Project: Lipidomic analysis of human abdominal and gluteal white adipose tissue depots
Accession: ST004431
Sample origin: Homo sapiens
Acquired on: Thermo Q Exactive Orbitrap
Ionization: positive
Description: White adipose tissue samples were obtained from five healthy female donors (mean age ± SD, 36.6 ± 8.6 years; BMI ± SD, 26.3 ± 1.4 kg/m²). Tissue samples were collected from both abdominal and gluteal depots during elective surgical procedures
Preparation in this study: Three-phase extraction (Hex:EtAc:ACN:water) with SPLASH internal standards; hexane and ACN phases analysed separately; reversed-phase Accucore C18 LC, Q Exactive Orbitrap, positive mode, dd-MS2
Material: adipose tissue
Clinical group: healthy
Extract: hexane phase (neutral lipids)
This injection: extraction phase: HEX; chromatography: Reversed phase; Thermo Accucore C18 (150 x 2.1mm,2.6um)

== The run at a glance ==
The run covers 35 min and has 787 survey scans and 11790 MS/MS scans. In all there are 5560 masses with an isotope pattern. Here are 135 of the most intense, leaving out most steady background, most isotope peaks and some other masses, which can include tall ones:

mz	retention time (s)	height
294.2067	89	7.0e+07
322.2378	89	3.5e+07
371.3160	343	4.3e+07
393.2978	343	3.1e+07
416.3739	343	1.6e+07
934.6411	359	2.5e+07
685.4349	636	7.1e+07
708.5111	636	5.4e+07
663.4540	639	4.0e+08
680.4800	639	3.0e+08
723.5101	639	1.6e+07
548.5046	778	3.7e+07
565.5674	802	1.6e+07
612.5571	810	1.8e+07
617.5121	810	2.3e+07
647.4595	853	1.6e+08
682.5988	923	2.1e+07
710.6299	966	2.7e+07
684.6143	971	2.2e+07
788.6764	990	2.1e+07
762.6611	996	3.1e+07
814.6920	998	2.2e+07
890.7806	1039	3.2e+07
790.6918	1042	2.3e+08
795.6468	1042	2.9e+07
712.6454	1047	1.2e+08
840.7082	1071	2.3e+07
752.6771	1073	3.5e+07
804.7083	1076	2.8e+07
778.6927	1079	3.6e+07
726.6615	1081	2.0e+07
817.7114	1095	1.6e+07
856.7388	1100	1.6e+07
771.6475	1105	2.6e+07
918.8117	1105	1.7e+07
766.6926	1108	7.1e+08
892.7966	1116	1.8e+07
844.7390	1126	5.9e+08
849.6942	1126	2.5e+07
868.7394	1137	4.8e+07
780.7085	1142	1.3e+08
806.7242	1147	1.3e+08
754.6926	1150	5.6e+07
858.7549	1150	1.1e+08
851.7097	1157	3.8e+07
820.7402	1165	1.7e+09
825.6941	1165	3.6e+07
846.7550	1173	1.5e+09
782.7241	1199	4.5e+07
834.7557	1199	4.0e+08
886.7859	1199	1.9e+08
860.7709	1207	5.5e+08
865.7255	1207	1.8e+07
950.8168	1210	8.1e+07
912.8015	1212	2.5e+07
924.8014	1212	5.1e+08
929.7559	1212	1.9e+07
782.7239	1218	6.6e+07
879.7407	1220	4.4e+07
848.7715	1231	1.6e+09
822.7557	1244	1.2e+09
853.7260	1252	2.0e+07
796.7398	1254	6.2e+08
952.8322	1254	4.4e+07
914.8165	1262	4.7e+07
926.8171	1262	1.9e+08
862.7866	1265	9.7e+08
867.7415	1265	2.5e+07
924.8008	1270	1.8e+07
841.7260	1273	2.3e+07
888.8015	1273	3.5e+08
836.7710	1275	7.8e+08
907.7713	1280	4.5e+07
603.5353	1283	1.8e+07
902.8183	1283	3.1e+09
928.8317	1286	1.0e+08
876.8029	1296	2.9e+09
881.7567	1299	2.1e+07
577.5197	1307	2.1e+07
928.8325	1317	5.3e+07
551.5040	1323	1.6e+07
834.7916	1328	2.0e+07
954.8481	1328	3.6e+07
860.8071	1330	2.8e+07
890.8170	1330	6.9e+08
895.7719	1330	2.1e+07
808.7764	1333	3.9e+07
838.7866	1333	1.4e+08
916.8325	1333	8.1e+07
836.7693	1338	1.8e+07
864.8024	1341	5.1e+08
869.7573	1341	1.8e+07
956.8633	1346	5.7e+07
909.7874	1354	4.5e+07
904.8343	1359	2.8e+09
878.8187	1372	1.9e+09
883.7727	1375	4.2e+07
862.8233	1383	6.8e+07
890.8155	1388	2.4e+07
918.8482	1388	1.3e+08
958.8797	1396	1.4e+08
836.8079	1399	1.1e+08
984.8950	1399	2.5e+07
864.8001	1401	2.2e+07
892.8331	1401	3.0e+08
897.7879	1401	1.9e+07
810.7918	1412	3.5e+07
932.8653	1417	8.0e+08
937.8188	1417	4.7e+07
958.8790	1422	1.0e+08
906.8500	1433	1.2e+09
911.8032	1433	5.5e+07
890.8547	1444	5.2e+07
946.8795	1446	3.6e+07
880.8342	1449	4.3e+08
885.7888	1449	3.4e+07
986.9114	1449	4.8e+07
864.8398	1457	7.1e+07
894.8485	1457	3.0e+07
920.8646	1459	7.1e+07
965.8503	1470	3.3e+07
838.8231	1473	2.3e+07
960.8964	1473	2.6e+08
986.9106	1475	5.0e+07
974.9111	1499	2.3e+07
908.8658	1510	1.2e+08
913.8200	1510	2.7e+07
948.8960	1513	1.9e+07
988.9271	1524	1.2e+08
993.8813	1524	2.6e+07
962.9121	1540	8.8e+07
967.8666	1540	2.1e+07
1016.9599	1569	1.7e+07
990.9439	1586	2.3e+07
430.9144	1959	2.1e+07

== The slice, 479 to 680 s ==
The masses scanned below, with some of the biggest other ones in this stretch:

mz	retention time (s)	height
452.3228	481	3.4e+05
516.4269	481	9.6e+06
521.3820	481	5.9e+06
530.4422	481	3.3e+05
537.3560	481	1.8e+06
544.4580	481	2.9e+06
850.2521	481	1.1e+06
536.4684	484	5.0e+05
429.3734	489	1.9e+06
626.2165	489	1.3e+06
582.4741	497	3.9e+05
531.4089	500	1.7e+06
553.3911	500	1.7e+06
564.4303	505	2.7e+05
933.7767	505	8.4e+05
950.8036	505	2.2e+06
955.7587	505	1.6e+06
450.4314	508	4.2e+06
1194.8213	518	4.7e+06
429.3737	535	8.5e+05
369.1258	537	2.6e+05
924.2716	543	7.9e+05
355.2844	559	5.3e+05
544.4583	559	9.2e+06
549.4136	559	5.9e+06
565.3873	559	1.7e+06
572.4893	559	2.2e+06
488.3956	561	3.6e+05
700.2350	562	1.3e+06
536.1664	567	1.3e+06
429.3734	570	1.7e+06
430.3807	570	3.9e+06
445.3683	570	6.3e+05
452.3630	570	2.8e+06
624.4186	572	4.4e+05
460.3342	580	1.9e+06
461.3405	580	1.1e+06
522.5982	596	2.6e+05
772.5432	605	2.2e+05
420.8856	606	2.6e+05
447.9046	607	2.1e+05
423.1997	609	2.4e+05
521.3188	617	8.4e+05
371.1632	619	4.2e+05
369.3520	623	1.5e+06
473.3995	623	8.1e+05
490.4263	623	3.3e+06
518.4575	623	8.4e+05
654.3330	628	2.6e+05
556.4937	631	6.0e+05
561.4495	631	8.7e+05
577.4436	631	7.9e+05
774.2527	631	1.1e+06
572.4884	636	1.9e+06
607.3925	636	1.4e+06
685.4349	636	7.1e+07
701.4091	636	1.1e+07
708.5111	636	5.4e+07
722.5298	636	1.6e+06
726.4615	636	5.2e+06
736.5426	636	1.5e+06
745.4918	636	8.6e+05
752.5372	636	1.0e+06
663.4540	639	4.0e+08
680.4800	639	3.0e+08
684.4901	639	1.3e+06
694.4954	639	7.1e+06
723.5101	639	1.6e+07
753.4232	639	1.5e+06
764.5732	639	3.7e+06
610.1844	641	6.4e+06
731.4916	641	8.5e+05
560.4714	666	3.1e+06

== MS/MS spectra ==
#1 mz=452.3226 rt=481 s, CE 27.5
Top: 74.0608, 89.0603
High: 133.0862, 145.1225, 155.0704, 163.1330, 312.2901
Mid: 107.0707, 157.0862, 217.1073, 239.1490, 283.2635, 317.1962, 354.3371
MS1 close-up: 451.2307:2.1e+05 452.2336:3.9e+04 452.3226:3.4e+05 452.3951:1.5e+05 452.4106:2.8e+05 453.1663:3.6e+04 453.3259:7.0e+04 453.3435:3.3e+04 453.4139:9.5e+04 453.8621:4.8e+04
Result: Composition C22H46NO8+; not identified further.
Peaks:
  m/z 312.2901 C19H38NO2+
  m/z 283.2635 C18H35O2+
  m/z 239.1490 C10H23O6+
  m/z 217.1073 C10H17O5+
  m/z 163.1330 C8H19O3+
  m/z 157.0862 C8H13O3+
  m/z 155.0704 C8H11O3+
  m/z 145.1225 C8H17O2+
  m/z 133.0862 C6H13O3+
  m/z 107.0707 C4H11O3+
  m/z 89.0603 C4H9O2+

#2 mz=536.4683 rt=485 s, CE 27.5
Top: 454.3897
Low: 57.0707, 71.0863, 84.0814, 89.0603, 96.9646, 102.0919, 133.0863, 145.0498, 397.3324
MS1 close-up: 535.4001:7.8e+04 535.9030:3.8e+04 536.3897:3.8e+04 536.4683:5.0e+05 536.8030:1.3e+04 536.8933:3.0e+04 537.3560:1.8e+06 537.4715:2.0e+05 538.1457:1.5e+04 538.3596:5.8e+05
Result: Level 4: C33H62NO4+.
Peaks:
  m/z 454.3897 C27H52NO4+ (loss of C6H10)
  m/z 145.0498 C6H9O4+

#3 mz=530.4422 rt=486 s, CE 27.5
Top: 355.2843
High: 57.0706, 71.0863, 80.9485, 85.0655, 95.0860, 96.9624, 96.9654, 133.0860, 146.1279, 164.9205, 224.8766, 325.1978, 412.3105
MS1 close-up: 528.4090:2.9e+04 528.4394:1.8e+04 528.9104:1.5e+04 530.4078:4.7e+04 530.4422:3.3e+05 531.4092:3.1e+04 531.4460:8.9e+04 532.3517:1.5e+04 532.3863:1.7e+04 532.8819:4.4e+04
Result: Tentative composition C30H60NO6+. Some main peaks are unassigned, so the spectrum may be mixed.

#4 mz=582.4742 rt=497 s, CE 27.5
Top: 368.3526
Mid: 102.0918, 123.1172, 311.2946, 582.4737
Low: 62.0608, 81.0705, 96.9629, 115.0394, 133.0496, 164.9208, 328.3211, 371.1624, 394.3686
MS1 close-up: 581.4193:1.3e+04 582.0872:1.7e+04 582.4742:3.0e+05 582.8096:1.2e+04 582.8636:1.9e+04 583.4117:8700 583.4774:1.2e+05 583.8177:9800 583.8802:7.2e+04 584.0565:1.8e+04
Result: Composition C34H64NO6+; not identified further.
Peaks:
  m/z 582.4737 precursor
  m/z 368.3526 C23H46NO2+
  m/z 311.2946 C20H39O2+
  m/z 123.1172 C9H15+
  m/z 102.0918 C5H12NO+
  m/z 81.0705 C6H9+

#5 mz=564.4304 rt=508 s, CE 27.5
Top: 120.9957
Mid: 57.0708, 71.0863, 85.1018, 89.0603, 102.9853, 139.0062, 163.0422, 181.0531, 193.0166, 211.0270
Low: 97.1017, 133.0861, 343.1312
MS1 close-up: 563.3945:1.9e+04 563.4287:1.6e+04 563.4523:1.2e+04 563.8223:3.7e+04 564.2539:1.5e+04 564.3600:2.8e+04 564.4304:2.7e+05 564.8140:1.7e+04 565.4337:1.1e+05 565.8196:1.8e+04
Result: Ion C30H62NO6S+, likely [M+NH4]+ of C30H58O6S; structure open.
Peaks:
  m/z 181.0531 C6H13O4S+
  m/z 139.0062 C3H7O4S+
  m/z 120.9957 C3H5O3S+
  m/z 102.9853 C3H3O2S+
  m/z 97.1017 C7H13+
  m/z 85.1018 C6H13+
  m/z 71.0863 C5H11+
  m/z 57.0708 C4H9+
Chance of each structure for C30H58O6S [M+NH4]+:
  Propanoic acid, 3,3'-sulfonylbis-, didodecyl ester, CCCCCCCCCCCCOC(=O)CCS(=O)(=O)CCC(=O)OCCCCCCCCCCCC (0.16)
  CCCCCCCCCCC(C)OC(=O)CCS(=O)(=O)CCC(=O)OC(C)CCCCCCCCCC (in silico) (0.03)
  something else (0.81)

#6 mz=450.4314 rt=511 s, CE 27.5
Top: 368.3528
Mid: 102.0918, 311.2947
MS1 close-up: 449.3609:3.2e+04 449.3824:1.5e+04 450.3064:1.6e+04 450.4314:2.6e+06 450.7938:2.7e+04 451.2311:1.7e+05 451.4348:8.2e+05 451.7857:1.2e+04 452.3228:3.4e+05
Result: Composition C29H56NO2+; not identified further.
Peaks:
  m/z 368.3528 C23H46NO2+ (loss of C6H10)
  m/z 311.2947 C20H39O2+
  m/z 102.0918 C5H12NO+

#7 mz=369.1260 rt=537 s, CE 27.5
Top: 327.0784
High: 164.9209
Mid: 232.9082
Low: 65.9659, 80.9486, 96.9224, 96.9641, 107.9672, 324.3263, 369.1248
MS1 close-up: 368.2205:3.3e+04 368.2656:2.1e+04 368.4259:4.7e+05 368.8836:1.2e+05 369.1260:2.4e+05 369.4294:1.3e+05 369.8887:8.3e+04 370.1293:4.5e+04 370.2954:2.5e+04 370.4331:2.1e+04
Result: Ion C21H22O4P+, likely [M+H]+ of C21H21O4P; structure open.
Peaks:
  m/z 369.1248 precursor
  m/z 327.0784 C18H16O4P+ (loss of C3H6)
Chance of each structure for C21H21O4P [M+H]+:
  2-Isopropylphenyl diphenyl phosphate, CC(C)c1ccccc1OP(=O)(Oc1ccccc1)Oc1ccccc1 (0.24)
  diphenyl (4-propan-2-ylphenyl) phosphate, CC(C)c1ccc(OP(=O)(Oc2ccccc2)Oc2ccccc2)cc1 (0.07)
  something else (0.69)

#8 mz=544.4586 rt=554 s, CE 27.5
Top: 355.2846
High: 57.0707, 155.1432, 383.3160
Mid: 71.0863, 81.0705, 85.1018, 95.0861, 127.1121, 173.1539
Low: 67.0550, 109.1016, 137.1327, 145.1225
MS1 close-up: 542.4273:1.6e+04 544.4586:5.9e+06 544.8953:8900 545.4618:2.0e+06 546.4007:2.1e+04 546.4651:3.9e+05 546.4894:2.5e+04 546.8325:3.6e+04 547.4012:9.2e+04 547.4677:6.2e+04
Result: Ion C31H62NO6+, likely [M+NH4]+ of C31H58O6; structure open.
Peaks:
  m/z 383.3160 C23H43O4+
  m/z 355.2846 C21H39O4+
  m/z 173.1539 C10H21O2+
  m/z 155.1432 C10H19O+
  m/z 145.1225 C8H17O2+
  m/z 137.1327 C10H17+
  m/z 127.1121 C8H15O+
  m/z 109.1016 C8H13+
  m/z 95.0861 C7H11+
  m/z 85.1018 C6H13+
  m/z 81.0705 C6H9+
  m/z 71.0863 C5H11+
  m/z 67.0550 C5H7+
  m/z 57.0707 C4H9+

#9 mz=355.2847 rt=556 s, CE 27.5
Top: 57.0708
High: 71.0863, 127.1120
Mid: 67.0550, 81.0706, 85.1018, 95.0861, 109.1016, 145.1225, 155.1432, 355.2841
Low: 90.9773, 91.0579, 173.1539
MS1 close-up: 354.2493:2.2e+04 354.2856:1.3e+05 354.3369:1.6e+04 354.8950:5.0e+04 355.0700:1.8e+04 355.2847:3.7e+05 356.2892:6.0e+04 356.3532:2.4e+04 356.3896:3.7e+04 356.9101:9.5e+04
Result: Composition C21H39O4+; not identified further. Possibly formed in the source.
Peaks:
  m/z 355.2841 precursor
  m/z 173.1539 C10H21O2+
  m/z 155.1432 C10H19O+
  m/z 145.1225 C8H17O2+
  m/z 127.1120 C8H15O+
  m/z 109.1016 C8H13+
  m/z 95.0861 C7H11+
  m/z 85.1018 C6H13+
  m/z 81.0706 C6H9+
  m/z 71.0863 C5H11+
  m/z 67.0550 C5H7+
  m/z 57.0708 C4H9+

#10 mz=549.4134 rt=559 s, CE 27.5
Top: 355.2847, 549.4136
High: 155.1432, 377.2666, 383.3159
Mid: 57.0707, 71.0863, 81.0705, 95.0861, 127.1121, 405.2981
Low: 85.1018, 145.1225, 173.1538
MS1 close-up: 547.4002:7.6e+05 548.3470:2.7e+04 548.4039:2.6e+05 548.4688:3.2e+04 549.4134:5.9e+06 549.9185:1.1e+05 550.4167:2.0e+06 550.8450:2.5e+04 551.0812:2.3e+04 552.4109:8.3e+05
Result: Elutes with scan 8, and together they fit one molecule, C31H58O6, as [M+NH4]+ there and [M+Na]+ here. So this ion is probably C31H58NaO6+.
Peaks:
  m/z 549.4136 precursor
  m/z 405.2981 C23H42NaO4+
  m/z 377.2666 C21H38NaO4+
  m/z 355.2847 C21H39O4+
  m/z 173.1538 C10H21O2+
  m/z 155.1432 C10H19O+
  m/z 145.1225 C8H17O2+
  m/z 127.1121 C8H15O+
  m/z 95.0861 C7H11+
  m/z 85.1018 C6H13+
  m/z 81.0705 C6H9+
  m/z 71.0863 C5H11+
  m/z 57.0707 C4H9+

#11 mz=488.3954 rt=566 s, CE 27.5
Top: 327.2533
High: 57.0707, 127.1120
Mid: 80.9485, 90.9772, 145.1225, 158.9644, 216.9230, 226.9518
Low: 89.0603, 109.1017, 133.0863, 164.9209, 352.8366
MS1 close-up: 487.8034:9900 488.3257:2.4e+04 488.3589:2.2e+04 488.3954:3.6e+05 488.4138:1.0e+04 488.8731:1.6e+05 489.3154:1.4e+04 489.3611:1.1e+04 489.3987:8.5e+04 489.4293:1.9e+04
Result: Tentative composition C27H54NO6+.
Peaks:
  m/z 327.2533 C19H35O4+
  m/z 145.1225 C8H17O2+
  m/z 127.1120 C8H15O+
  m/z 109.1017 C8H13+
  m/z 57.0707 C4H9+

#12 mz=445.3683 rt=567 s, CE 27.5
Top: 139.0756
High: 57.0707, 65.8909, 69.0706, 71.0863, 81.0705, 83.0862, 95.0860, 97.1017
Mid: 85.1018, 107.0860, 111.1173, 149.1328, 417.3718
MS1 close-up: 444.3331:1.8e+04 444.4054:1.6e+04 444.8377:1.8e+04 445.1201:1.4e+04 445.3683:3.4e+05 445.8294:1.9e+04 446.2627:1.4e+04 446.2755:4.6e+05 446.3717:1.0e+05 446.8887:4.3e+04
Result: Composition C29H49O3+; not identified further.
Peaks:
  m/z 149.1328 C11H17+
  m/z 139.0756 C8H11O2+
  m/z 111.1173 C8H15+
  m/z 107.0860 C8H11+
  m/z 97.1017 C7H13+
  m/z 95.0860 C7H11+
  m/z 85.1018 C6H13+
  m/z 83.0862 C6H11+
  m/z 81.0705 C6H9+
  m/z 71.0863 C5H11+
  m/z 69.0706 C5H9+
  m/z 57.0707 C4H9+
Chance of each structure for C29H48O3 [M+H]+:
  CC(=CC(=O)c1c(C)c(O)c(C)c(C)c1O)CCCC(C)CCCC(C)CCCC(C)C (0.06)
  CC(=CCC1=C(C)C(=O)C2(C)OC2(C)C1=O)CCCC(C)CCCC(C)CCCC(C)C (0.03)
  Cc1c(C)c2c(c(C=O)c1O)CCC(C)(CCCC(C)CCCC(C)CCCC(C)C)O2 (0.03)
  Cc1cc2c(c(C)c1O)C(=O)CC(C)(CCCC(C)CCCC(C)CCCCC(C)C)O2 (in silico) (0.03)
  something else (0.85)

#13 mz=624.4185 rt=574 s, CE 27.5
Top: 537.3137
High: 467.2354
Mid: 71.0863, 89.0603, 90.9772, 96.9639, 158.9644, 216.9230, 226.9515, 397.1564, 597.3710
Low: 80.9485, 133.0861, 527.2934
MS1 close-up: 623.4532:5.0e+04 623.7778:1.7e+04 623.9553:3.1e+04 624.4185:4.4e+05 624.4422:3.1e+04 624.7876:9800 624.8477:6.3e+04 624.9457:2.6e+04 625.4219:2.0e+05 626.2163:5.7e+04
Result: Composition C38H59NO4P+; not identified further. Another ion of the same compound would help confirm this.
Peaks:
  m/z 537.3137 C33H46O4P+ (loss of C5H13N)
  m/z 467.2354 C28H36O4P+
  m/z 71.0863 C5H11+

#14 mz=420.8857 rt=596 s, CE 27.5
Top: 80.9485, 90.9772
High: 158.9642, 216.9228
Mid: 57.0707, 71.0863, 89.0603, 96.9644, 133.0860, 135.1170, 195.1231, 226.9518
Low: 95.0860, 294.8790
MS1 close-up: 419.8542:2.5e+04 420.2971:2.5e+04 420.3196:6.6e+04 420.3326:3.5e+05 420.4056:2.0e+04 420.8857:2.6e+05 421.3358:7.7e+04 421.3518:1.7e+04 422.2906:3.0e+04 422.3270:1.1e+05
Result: Reads as inorganic or metal-containing ion.

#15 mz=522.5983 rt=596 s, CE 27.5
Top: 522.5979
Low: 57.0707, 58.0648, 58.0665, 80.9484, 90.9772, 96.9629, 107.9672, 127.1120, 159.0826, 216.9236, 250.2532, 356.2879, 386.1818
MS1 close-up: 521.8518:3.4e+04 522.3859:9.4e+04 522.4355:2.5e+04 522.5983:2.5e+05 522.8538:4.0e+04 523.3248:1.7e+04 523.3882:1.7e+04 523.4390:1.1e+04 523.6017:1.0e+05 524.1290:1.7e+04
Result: Small ions: 127.1120 C8H15O+, 58.0648 C3H8N+.

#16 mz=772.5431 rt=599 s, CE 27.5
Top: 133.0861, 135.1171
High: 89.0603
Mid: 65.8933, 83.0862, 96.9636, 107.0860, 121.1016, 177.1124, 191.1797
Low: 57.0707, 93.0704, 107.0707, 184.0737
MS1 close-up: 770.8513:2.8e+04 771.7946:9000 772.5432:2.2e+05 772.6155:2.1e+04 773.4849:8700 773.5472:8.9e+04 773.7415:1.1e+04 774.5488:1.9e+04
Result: Tentative composition C38H78NO14+. This spectrum alone may not be enough to confirm it.
Peaks:
  m/z 191.1797 C14H23+
  m/z 177.1124 C8H17O4+
  m/z 133.0861 C6H13O3+
  m/z 107.0860 C8H11+
  m/z 107.0707 C4H11O3+
  m/z 93.0704 C7H9+
  m/z 89.0603 C4H9O2+
  m/z 83.0862 C6H11+
  m/z 57.0707 C4H9+

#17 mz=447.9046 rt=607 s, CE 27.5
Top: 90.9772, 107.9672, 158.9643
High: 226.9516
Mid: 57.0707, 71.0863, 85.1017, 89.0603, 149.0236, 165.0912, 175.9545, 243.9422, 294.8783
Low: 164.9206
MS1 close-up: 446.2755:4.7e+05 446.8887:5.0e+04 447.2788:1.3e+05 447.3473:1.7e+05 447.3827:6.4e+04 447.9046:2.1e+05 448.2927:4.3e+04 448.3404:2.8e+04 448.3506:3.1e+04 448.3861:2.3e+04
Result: Reads as inorganic or metal-containing ion.

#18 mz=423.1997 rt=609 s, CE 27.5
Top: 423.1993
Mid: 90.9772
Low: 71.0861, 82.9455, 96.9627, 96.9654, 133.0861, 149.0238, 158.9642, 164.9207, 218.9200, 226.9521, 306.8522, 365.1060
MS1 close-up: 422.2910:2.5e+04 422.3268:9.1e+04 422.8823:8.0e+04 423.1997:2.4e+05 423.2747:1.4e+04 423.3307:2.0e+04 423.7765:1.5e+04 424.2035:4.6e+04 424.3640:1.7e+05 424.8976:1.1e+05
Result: Composition C20H32NaO8+; not identified further. Another ion of the same compound would help confirm this.

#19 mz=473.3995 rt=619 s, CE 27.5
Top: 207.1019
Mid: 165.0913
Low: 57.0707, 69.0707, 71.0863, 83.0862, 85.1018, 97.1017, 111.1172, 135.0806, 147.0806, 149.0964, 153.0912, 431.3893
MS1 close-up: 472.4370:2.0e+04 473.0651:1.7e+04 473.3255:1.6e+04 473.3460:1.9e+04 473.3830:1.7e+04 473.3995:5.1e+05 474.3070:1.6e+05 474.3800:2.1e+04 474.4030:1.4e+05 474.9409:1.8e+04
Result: [M+H]+ of alpha-TOCHOPHERYL ACETATE (C31H52O3); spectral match. c1(C)c(C)c2c(c(C)c1OC(C)=O)CCC(C)(CCCC(C)CCCC(C)CCCC(C)C)O2 Chain, branch and double-bond positions are not determined.
Peaks:
  m/z 431.3893 C29H51O2+ (loss of C2H2O)
  m/z 207.1019 C12H15O3+
  m/z 165.0913 C10H13O2+
  m/z 153.0912 C9H13O2+
  m/z 149.0964 C10H13O+
  m/z 147.0806 C10H11O+
  m/z 135.0806 C9H11O+
  m/z 111.1172 C8H15+
  m/z 97.1017 C7H13+
  m/z 85.1018 C6H13+
  m/z 83.0862 C6H11+
  m/z 71.0863 C5H11+
  m/z 69.0707 C5H9+
  m/z 57.0707 C4H9+

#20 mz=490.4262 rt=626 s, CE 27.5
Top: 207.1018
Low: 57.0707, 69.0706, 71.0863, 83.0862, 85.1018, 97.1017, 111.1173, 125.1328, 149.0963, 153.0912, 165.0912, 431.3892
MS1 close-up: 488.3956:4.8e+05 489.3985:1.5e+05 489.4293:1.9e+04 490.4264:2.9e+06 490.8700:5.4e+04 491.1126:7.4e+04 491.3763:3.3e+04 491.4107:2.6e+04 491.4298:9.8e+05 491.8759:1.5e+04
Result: Appears at about the same time as scan 19, and together they fit one molecule, C31H52O3, as [M+H]+ there and [M+NH4]+ here. [M+NH4]+, C31H52O3, CC(=O)Oc1c(C)c(C)c2c(c1C)CCC(C)(CCCC(C)CCCC(C)CCCC(C)C)O2, alpha-TOCHOPHERYL ACETATE [level 2] Chain, branch and double-bond positions are not determined.
Peaks:
  m/z 431.3892 C29H51O2+ (loss of C2H5NO)
  m/z 207.1018 C12H15O3+
  m/z 165.0912 C10H13O2+
  m/z 153.0912 C9H13O2+
  m/z 149.0963 C10H13O+
  m/z 125.1328 C9H17+
  m/z 111.1173 C8H15+
  m/z 97.1017 C7H13+
  m/z 85.1018 C6H13+
  m/z 83.0862 C6H11+
  m/z 71.0863 C5H11+
  m/z 69.0706 C5H9+
  m/z 57.0707 C4H9+

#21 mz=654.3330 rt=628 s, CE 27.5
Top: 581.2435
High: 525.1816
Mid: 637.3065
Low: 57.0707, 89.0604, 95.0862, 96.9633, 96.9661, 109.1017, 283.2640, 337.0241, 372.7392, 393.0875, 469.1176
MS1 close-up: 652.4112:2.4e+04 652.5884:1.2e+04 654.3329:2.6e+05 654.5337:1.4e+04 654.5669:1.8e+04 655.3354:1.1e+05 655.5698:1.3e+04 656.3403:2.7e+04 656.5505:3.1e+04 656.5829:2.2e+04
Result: Tentative composition C33H54NO8P2+.
Peaks:
  m/z 637.3065 C33H51O8P2+ (loss of NH3)
  m/z 581.2435 C29H43O8P2+ (loss of C4H11N)
  m/z 525.1816 C25H35O8P2+
  m/z 393.0875 C15H23O8P2+
Chance of each structure for C33H50O8P2 [M+NH4]+:
  CC(C)(C)c1ccc(OP2(=O)OCC3(CO2)COP(=O)(Oc2ccc(C(C)(C)C)cc2C(C)(C)C)OC3)c(C(C)(C)C)c1 (0.17)
  something else (0.83)

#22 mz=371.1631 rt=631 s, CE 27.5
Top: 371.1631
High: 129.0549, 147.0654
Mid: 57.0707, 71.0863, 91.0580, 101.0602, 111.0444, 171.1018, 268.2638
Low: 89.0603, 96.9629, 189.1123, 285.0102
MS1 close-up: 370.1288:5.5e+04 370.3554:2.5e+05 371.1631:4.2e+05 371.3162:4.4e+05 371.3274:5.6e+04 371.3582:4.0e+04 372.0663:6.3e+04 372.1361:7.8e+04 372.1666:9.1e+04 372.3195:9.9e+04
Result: Small ions: 129.0549 C6H9O3+, 111.0444 C6H7O2+, 101.0602 C5H9O2+, 89.0603 C4H9O2+, 71.0863 C5H11+. The spectrum may be mixed.

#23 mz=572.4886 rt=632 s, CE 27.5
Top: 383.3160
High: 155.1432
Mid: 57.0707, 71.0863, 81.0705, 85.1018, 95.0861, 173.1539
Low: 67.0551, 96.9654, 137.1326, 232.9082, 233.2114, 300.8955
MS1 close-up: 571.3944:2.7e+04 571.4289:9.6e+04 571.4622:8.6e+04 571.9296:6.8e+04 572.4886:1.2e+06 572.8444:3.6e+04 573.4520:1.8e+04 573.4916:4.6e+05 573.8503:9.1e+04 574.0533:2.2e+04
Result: triacylglycerol; TG 30:0; C33H62O6; [M+NH4]+.
Peaks:
  m/z 383.3160 C23H43O4+
  m/z 233.2114 C13H29O3+
  m/z 173.1539 C10H21O2+
  m/z 155.1432 C10H19O+
  m/z 137.1326 C10H17+
  m/z 95.0861 C7H11+
  m/z 85.1018 C6H13+
  m/z 81.0705 C6H9+
  m/z 71.0863 C5H11+
  m/z 57.0707 C4H9+

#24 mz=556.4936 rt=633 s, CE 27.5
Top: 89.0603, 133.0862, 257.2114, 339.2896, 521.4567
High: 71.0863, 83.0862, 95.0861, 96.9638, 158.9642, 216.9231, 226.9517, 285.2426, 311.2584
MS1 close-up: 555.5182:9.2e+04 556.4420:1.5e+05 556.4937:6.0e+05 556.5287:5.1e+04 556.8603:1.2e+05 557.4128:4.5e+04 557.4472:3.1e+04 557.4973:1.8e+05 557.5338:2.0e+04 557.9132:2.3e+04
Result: diacylglycerol; DG 30:1; C33H62O5; [M+NH4]+.
Peaks:
  m/z 521.4567 C33H61O4+ (loss of H2O + NH3)
  m/z 339.2896 C21H39O3+
  m/z 311.2584 C19H35O3+
  m/z 285.2426 C17H33O3+
  m/z 257.2114 C15H29O3+
  m/z 95.0861 C7H11+
  m/z 83.0862 C6H11+
  m/z 71.0863 C5H11+

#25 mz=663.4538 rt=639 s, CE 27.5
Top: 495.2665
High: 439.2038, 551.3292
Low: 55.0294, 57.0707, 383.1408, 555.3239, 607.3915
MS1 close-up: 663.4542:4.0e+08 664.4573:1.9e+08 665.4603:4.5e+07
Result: Tris(2,4-di-tert-butylphenyl)phosphate, C42H63O4P, [M+H]+, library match (level 2). SMILES CC(C)(C)c1ccc(OP(=O)(Oc2ccc(C(C)(C)C)cc2C(C)(C)C)Oc2ccc(C(C)(C)C)cc2C(C)(C)C)c(C(C)(C)C)c1.
Peaks:
  m/z 607.3915 C38H56O4P+ (loss of C4H8)
  m/z 551.3292 C34H48O4P+
  m/z 495.2665 C30H40O4P+
  m/z 439.2038 C26H32O4P+

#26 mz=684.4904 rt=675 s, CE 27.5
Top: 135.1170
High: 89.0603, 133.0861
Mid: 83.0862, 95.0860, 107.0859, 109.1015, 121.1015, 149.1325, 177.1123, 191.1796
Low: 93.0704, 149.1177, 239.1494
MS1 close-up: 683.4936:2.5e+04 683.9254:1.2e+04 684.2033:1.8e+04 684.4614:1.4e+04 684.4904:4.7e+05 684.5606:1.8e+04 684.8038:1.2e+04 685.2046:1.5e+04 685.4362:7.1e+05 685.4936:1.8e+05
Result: Ion C34H70NO12+, likely [M+NH4]+ of C34H66O12; structure open.
Peaks:
  m/z 239.1494 C10H23O6+
  m/z 191.1796 C14H23+
  m/z 177.1123 C8H17O4+
  m/z 149.1325 C11H17+
  m/z 149.1177 C7H17O3+
  m/z 133.0861 C6H13O3+
  m/z 109.1015 C8H13+
  m/z 107.0859 C8H11+
  m/z 95.0860 C7H11+
  m/z 93.0704 C7H9+
  m/z 89.0603 C4H9O2+
  m/z 83.0862 C6H11+
Chance of each structure for C34H66O12 [M+NH4]+:
  CC(C)CC(C)(C#CC(C)(CC(C)C)OCCOCCOCCOCCOCCO)OCCOCCOCCOCCOCCO (0.35)
  something else (0.65)

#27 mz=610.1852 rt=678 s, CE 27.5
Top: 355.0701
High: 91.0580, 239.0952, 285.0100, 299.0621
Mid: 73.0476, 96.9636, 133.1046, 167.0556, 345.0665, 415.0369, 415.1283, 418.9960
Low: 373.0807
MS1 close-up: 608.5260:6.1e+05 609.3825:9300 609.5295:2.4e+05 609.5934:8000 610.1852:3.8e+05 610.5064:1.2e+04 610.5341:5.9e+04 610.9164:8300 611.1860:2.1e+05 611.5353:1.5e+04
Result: Reads as siloxane background ion.

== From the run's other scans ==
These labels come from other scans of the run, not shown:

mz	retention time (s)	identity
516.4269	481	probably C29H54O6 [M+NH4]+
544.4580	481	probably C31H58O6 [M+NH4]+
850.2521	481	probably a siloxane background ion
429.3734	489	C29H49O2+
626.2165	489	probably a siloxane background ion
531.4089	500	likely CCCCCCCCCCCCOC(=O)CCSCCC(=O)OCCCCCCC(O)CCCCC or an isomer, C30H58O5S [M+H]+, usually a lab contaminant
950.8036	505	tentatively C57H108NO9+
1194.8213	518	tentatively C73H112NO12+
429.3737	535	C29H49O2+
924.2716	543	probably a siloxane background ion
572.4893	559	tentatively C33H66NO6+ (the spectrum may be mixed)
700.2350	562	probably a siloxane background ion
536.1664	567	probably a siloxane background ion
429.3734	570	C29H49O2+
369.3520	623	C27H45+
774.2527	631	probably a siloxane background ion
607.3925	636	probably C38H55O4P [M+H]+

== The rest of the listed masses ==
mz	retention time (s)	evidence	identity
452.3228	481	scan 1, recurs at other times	C22H46NO8+ (perhaps background, or a peak's tail)
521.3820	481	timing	probably [M+Na]+ of the molecule that gives 516.4269 (C29H54O6)
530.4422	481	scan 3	tentatively C30H60NO6+ (the spectrum may be mixed)
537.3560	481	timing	probably [M+K]+ of the molecule that gives 516.4269 (C29H54O6)
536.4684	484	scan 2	C33H62NO4+
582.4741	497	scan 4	C34H64NO6+
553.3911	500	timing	probably [M+Na]+ of the molecule that gives 531.4089 (likely CCCCCCCCCCCCOC(=O)CCSCCC(=O)OCCCCCCC(O)CCCCC or an isomer), usually a lab contaminant
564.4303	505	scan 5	probably C30H58O6S [M+NH4]+
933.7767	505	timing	probably [M+H]+ of the molecule that gives 950.8036 (tentatively C57H104O9)
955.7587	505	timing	probably [M+Na]+ of the molecule that gives 950.8036 (tentatively C57H104O9)
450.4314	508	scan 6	C29H56NO2+
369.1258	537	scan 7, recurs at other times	probably C21H21O4P [M+H]+ (perhaps background, or a peak's tail)
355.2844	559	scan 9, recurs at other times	C21H39O4+ (perhaps background, or a peak's tail)
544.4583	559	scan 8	probably C31H58O6 [M+NH4]+
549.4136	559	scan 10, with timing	probably [M+Na]+ of the molecule that gives 544.4583 (C31H58O6)
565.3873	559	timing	probably [M+K]+ of the molecule that gives 544.4583 (C31H58O6)
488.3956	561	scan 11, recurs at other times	tentatively C27H54NO6+ (perhaps background, or a peak's tail)
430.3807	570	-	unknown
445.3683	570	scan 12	C29H49O3+
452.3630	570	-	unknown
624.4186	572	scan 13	probably C38H59NO4P+
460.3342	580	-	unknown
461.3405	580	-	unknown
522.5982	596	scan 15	unknown
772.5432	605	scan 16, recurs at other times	tentatively C38H78NO14+ (perhaps background, or a peak's tail)
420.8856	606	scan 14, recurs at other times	probably an inorganic or metal-containing ion (perhaps background, or a peak's tail)
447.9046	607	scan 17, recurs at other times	probably an inorganic or metal-containing ion (perhaps background, or a peak's tail)
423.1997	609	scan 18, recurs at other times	probably C20H32NaO8+ (perhaps background, or a peak's tail)
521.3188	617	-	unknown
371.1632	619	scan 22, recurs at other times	unknown (perhaps background, or a peak's tail)
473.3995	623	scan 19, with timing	probably [M+H]+ of the molecule that gives 490.4263 (putatively alpha-TOCHOPHERYL ACETATE or an isomer)
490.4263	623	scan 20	putatively alpha-TOCHOPHERYL ACETATE or an isomer, C31H52O3 [M+NH4]+
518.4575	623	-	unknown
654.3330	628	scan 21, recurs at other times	tentatively C33H54NO8P2+ (perhaps background, or a peak's tail)
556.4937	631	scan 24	DG 30:1, C33H62O5 [M+NH4]+
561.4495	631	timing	probably [M+Na]+ of the molecule that gives 556.4937 (DG 30:1)
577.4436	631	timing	probably [M+Na]+ of the molecule that gives 572.4884 (TG 30:0)
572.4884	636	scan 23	TG 30:0, C33H62O6 [M+NH4]+
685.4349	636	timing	probably [M+Na]+ of the molecule that gives 663.4540 (putatively Tris(2,4-di-tert-butylphenyl)phosphate), usually a lab contaminant
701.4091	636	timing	probably [M+K]+ of the molecule that gives 663.4540 (putatively Tris(2,4-di-tert-butylphenyl)phosphate), usually a lab contaminant
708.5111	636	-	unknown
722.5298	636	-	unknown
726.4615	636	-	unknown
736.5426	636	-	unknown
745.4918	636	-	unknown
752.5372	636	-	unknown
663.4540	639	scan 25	putatively Tris(2,4-di-tert-butylphenyl)phosphate, C42H63O4P [M+H]+, usually a lab contaminant
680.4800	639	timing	probably [M+NH4]+ of the molecule that gives 663.4540 (putatively Tris(2,4-di-tert-butylphenyl)phosphate), usually a lab contaminant
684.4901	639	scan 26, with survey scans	probably an isotope peak of 680.4800, and not the ion that its scan alone suggests
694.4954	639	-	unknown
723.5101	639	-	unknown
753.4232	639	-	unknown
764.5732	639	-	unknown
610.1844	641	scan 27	probably a siloxane background ion
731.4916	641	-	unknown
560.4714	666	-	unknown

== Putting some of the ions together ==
- At 481 s, 3 masses probably come from one molecule, C29H54O6: 516.4269 [M+NH4]+, 521.3820 [M+Na]+ and 537.3560 [M+K]+.
- At 500 s, 2 masses probably come from one molecule, likely CCCCCCCCCCCCOC(=O)CCSCCC(=O)OCCCCCCC(O)CCCCC or an isomer (C30H58O5S), usually a lab contaminant: 531.4089 [M+H]+ and 553.3911 [M+Na]+.
- At 505 s, 3 masses probably come from one molecule, C57H104O9: 950.8036 [M+NH4]+, 933.7767 [M+H]+ and 955.7587 [M+Na]+.
- At 559 s, 3 masses probably come from one molecule, C31H58O6: 544.4583 [M+NH4]+, 549.4136 [M+Na]+ and 565.3873 [M+K]+.
- At 623 s, 2 masses probably come from one molecule, putatively alpha-TOCHOPHERYL ACETATE or an isomer (C31H52O3): 490.4263 [M+NH4]+ and 473.3995 [M+H]+.
- At 631 s, 2 masses probably come from one molecule, DG 30:1 (C33H62O5): 556.4937 [M+NH4]+ and 561.4495 [M+Na]+.
- At 636 s, 2 masses probably come from one molecule, TG 30:0 (C33H62O6): 572.4884 [M+NH4]+ and 577.4436 [M+Na]+.
- At 639 s, 4 masses probably come from one molecule, putatively Tris(2,4-di-tert-butylphenyl)phosphate (C42H63O4P), usually a lab contaminant: 663.4540 [M+H]+, 685.4349 [M+Na]+, 680.4800 [M+NH4]+ and 701.4091 [M+K]+.